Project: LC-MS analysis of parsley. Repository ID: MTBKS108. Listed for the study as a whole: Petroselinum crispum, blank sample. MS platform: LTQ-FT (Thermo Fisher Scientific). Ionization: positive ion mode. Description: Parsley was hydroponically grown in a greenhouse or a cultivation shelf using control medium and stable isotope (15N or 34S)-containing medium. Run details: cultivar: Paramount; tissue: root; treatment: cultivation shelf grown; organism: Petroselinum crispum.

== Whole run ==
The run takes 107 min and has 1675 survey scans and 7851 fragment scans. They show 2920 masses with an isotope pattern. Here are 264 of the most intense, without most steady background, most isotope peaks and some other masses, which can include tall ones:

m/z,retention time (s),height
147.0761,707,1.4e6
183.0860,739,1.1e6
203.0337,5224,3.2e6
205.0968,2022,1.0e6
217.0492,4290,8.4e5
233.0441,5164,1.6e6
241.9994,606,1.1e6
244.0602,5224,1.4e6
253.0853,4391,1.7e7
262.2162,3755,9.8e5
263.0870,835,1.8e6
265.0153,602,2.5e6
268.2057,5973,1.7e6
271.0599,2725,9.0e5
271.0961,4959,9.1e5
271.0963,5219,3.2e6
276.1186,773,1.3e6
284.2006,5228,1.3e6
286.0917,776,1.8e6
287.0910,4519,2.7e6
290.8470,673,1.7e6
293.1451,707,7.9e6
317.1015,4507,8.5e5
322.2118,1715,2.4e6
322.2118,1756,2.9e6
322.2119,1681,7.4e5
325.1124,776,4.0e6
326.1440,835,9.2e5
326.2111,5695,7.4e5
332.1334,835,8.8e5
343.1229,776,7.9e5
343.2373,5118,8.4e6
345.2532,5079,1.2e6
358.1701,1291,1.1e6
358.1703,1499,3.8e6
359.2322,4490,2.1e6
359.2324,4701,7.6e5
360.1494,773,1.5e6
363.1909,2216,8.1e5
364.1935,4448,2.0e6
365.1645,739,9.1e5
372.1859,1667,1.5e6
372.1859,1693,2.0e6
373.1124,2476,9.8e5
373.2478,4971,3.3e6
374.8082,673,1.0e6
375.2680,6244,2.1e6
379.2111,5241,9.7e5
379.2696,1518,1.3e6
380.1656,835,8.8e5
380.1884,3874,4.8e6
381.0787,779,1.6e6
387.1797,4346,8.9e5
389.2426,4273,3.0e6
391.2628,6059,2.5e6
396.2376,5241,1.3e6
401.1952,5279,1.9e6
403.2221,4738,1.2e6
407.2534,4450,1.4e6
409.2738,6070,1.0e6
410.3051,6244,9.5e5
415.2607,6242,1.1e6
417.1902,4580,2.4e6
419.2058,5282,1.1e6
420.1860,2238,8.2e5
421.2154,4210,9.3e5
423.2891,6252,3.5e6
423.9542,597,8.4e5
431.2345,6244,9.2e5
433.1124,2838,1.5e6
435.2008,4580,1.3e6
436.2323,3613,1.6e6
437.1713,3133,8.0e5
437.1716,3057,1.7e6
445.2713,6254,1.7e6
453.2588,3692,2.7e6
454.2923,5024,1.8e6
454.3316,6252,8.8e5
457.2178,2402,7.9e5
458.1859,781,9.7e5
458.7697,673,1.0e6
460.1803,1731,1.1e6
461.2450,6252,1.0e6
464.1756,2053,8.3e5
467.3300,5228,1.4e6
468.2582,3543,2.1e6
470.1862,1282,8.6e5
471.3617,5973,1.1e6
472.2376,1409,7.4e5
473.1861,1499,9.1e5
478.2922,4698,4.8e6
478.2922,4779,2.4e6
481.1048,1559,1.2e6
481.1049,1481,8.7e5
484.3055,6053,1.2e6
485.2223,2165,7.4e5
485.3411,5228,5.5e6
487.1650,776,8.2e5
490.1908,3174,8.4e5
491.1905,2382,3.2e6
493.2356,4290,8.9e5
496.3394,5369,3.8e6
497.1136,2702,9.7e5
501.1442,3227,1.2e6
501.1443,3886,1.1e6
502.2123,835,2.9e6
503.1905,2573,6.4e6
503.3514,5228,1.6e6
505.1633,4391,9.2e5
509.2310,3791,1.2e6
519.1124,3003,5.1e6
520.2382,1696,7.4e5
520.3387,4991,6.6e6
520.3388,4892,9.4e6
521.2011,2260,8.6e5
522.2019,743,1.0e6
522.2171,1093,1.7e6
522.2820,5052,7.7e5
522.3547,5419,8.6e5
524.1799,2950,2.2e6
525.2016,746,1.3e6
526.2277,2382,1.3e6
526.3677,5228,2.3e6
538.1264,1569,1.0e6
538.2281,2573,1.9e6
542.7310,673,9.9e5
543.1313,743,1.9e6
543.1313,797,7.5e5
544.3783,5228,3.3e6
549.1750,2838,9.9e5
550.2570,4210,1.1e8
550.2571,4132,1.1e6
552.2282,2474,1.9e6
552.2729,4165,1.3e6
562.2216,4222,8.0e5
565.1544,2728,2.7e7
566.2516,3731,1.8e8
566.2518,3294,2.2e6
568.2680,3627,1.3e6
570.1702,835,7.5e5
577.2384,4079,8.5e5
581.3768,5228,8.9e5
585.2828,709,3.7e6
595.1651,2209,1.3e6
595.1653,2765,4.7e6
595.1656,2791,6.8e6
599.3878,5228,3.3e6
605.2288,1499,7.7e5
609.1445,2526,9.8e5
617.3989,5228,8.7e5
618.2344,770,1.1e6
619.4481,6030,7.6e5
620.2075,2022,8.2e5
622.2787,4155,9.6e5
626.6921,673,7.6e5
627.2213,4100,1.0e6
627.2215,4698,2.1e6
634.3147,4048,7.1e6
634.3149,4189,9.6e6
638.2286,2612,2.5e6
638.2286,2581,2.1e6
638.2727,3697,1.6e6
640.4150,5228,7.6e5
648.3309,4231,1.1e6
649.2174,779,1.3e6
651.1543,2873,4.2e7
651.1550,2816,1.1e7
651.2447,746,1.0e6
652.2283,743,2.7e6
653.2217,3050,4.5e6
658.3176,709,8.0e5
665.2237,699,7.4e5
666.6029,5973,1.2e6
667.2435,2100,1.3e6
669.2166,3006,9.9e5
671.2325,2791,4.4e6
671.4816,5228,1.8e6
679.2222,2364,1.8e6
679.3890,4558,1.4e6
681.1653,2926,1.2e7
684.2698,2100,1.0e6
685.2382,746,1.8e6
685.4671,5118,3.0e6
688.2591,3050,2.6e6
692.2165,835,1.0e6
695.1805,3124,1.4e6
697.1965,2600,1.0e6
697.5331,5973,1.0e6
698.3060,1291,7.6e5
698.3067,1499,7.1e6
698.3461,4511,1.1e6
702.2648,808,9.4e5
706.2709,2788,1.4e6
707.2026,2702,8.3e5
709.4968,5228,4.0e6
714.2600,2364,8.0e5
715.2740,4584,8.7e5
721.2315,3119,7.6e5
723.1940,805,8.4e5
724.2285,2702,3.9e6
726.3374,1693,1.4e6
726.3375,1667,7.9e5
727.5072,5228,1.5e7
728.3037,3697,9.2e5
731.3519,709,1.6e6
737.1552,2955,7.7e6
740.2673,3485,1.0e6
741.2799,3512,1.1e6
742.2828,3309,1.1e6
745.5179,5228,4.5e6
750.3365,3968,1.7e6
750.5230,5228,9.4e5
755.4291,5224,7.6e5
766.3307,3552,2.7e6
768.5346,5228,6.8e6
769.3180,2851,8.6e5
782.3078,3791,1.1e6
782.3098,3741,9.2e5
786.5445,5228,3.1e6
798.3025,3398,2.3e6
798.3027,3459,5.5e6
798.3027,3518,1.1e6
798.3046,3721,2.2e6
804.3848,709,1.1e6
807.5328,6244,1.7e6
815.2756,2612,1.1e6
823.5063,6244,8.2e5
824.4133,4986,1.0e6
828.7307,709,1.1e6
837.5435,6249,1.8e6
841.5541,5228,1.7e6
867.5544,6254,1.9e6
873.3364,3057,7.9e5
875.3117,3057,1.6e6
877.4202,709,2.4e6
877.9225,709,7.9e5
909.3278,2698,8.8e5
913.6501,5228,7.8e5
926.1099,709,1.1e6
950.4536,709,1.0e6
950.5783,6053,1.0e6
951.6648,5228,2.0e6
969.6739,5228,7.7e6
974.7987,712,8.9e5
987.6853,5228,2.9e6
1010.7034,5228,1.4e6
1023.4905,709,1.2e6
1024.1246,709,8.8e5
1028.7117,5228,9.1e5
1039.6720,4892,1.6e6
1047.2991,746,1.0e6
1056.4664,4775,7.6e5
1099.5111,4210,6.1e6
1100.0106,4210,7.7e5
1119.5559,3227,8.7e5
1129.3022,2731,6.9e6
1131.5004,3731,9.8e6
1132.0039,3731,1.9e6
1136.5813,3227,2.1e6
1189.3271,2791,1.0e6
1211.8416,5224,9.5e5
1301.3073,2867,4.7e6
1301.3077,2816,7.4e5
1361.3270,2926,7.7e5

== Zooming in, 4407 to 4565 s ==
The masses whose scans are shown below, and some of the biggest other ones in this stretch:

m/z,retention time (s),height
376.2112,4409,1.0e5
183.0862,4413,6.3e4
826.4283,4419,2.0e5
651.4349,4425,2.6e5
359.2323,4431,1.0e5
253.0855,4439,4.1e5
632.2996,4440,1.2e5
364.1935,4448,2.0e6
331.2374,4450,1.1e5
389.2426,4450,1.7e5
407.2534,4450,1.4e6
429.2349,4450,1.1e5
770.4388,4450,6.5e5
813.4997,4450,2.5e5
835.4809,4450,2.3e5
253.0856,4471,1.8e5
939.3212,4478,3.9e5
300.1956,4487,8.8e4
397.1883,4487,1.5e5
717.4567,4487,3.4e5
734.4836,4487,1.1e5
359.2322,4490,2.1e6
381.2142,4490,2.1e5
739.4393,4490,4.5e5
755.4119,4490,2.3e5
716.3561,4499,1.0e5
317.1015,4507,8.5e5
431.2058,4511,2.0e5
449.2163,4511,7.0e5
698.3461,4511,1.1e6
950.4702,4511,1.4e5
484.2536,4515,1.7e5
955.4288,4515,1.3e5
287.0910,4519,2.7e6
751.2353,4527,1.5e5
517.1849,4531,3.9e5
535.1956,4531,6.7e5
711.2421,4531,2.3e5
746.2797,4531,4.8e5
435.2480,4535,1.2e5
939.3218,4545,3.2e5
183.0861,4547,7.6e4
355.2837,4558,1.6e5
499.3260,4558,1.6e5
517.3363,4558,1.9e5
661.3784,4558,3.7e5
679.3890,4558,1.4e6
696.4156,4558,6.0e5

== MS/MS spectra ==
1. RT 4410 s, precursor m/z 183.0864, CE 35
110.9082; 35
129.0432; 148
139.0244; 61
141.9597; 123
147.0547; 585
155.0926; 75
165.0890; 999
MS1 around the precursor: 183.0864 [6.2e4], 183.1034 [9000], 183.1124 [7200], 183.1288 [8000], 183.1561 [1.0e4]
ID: Tentative composition C6H15O6+. This scan alone may not settle the call. Much of the strong signal is not assigned to this ion.

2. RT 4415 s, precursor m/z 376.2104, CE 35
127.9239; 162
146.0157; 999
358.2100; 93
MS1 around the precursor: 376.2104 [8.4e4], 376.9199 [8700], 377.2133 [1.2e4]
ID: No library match. Candidate ion formulas, none certain: C21H30NO5+ 0.38.

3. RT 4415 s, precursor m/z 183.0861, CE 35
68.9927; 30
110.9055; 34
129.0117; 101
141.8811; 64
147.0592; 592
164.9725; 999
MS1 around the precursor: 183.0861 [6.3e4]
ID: Tentative composition C6H15O6+. This scan alone may not settle the call. Much of the strong signal is not assigned to this ion.

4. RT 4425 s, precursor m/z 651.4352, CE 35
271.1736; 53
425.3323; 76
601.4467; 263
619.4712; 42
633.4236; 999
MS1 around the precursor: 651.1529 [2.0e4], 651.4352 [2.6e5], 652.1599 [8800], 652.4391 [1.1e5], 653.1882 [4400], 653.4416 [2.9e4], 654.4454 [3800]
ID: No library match. Candidate ion formulas, none certain: C35H65NaO7P+ 0.22. Neutral losses: H2O to 633.4236.

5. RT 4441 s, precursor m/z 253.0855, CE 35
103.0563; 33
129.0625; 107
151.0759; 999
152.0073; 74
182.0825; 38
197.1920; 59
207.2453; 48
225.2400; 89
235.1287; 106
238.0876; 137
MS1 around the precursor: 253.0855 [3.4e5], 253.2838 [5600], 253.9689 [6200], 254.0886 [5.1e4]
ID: Tentative composition C16H13O3+.

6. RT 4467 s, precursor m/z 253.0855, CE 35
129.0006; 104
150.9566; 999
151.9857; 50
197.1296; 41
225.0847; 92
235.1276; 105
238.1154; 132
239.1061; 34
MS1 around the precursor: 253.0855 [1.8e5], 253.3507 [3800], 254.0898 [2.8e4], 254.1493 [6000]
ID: Tentative composition C16H13O3+. This scan alone may not settle the call. Much of the strong signal is not assigned to this ion.

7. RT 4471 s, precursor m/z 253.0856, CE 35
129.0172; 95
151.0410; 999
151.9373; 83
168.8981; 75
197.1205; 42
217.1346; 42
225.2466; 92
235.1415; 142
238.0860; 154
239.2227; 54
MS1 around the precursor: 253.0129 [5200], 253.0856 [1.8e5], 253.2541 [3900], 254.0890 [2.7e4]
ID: Tentative composition C16H13O3+. This scan alone may not settle the call. Much of the strong signal is not assigned to this ion.

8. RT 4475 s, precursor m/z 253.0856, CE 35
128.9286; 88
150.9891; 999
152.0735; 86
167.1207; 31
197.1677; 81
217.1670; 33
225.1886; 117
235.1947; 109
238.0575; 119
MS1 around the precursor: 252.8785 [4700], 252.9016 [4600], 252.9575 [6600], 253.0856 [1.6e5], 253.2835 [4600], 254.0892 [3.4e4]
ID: Tentative composition C16H13O3+. This scan alone may not settle the call. Much of the strong signal is not assigned to this ion.

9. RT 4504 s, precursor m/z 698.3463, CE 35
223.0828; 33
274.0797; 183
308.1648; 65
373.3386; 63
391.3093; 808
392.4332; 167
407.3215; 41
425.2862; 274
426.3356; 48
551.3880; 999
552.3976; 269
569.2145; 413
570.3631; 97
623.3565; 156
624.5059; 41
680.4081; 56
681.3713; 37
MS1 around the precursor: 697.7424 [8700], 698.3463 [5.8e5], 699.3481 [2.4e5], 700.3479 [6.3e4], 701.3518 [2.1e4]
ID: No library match. Candidate ion formulas, none certain: C41H52N3O3S2+ 0.15.

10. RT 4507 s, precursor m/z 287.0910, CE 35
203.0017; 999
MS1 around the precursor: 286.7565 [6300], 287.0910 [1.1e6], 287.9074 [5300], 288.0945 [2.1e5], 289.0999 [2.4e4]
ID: Tentative composition C16H15O5+. This scan alone may not settle the call. Much of the strong signal is not assigned to this ion.

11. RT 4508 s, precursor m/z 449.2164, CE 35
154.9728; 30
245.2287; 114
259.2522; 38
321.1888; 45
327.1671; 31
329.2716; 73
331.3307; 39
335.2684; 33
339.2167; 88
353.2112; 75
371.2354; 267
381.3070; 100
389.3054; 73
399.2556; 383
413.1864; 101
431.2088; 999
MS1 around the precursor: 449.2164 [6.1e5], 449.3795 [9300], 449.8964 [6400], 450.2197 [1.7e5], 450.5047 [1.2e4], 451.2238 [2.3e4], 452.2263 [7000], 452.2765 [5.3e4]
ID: Tentative composition C24H33O8+.

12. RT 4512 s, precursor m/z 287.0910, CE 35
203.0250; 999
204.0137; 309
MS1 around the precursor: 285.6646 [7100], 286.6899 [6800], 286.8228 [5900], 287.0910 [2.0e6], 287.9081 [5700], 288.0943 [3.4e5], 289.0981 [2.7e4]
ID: Tentative composition C16H15O5+. This scan alone may not settle the call. Much of the strong signal is not assigned to this ion.

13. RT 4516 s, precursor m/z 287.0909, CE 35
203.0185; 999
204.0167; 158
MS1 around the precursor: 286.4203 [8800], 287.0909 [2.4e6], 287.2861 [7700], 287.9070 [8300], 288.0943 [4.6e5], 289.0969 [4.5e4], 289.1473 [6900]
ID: Tentative composition C16H15O5+. This scan alone may not settle the call. Much of the strong signal is not assigned to this ion.

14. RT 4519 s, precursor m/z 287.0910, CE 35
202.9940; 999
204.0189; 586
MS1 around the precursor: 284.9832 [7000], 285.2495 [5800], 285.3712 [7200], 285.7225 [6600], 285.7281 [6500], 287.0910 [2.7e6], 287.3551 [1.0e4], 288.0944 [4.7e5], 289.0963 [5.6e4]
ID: Tentative composition C16H15O5+. This scan alone may not settle the call. Much of the strong signal is not assigned to this ion.

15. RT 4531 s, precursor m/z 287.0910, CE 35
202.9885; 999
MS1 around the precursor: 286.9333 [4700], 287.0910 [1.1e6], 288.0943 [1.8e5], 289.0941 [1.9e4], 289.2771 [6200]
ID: Tentative composition C16H15O5+. This scan alone may not settle the call. Much of the strong signal is not assigned to this ion.

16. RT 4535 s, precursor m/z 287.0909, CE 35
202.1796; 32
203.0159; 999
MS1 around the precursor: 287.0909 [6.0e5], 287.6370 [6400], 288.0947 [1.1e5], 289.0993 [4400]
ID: Tentative composition C16H15O5+. This scan alone may not settle the call. Much of the strong signal is not assigned to this ion.

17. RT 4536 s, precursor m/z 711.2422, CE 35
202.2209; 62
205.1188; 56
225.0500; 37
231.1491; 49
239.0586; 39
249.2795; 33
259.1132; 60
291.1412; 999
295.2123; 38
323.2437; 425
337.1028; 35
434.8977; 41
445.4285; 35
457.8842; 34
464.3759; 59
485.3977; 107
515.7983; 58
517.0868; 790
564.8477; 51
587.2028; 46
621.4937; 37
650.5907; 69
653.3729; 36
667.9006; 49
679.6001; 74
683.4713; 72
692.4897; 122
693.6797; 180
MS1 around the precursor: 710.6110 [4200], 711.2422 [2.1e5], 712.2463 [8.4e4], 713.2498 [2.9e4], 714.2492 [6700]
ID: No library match. Candidate ion formulas, none certain: C26H44N2NaO19+ 0.42.

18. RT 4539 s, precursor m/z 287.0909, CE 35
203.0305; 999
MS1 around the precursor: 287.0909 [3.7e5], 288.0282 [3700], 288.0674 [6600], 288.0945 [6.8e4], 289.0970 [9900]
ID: Tentative composition C16H15O5+. This scan alone may not settle the call. Much of the strong signal is not assigned to this ion.

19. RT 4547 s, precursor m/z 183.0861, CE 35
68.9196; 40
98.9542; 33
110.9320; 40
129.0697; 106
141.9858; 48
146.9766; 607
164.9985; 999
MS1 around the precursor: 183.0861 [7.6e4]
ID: Reads as inorganic or metal-containing ion. This scan alone may not settle the call. Confidence 0.78.

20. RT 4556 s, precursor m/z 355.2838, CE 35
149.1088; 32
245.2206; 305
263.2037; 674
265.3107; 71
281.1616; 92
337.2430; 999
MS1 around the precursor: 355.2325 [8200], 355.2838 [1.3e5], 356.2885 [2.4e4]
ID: Tentative composition C21H39O4+. This scan alone may not settle the call. Much of the strong signal is not assigned to this ion.

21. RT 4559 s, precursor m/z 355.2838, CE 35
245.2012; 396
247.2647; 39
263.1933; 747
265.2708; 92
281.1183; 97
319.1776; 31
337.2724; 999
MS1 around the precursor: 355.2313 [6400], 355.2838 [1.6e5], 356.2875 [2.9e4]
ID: Tentative composition C21H39O4+. Much of the strong signal is not assigned to this ion.

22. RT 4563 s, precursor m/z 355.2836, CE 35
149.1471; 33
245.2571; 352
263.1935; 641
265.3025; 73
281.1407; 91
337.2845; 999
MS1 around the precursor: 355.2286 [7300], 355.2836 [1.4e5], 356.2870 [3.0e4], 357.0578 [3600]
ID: Tentative composition C21H39O4+. This scan alone may not settle the call. Much of the strong signal is not assigned to this ion.

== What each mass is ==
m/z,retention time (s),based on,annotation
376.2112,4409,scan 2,not assigned
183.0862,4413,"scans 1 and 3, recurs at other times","tentatively C6H15O6+ (the spectrum may be mixed) (perhaps background, or a peak's tail)"
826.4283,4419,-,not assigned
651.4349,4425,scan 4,not assigned
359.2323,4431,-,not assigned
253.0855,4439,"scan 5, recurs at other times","tentatively C16H13O3+ (perhaps background, or a peak's tail)"
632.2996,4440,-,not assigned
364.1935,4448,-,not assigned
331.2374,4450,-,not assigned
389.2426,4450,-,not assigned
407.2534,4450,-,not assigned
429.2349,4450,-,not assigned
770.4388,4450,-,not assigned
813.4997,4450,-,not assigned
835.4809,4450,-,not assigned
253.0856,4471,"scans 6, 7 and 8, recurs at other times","tentatively C16H13O3+ (the spectrum may be mixed) (perhaps background, or a peak's tail)"
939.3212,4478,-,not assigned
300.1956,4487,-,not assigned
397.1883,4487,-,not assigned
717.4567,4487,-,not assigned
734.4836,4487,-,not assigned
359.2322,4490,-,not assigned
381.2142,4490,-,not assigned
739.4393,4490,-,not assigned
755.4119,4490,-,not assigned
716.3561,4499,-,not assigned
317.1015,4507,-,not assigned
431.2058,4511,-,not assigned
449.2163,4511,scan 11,tentatively C24H33O8+
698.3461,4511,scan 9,not assigned
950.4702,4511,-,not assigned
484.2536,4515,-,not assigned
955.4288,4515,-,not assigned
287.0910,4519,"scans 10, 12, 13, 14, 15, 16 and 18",tentatively C16H15O5+ (the spectrum may be mixed)
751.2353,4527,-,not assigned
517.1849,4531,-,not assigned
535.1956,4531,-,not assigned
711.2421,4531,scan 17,not assigned
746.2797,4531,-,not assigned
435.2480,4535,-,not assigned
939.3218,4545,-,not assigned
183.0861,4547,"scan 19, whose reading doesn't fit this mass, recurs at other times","not assigned (perhaps background, or a peak's tail)"
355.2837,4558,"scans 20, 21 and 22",tentatively C21H39O4+ (the spectrum may be mixed)
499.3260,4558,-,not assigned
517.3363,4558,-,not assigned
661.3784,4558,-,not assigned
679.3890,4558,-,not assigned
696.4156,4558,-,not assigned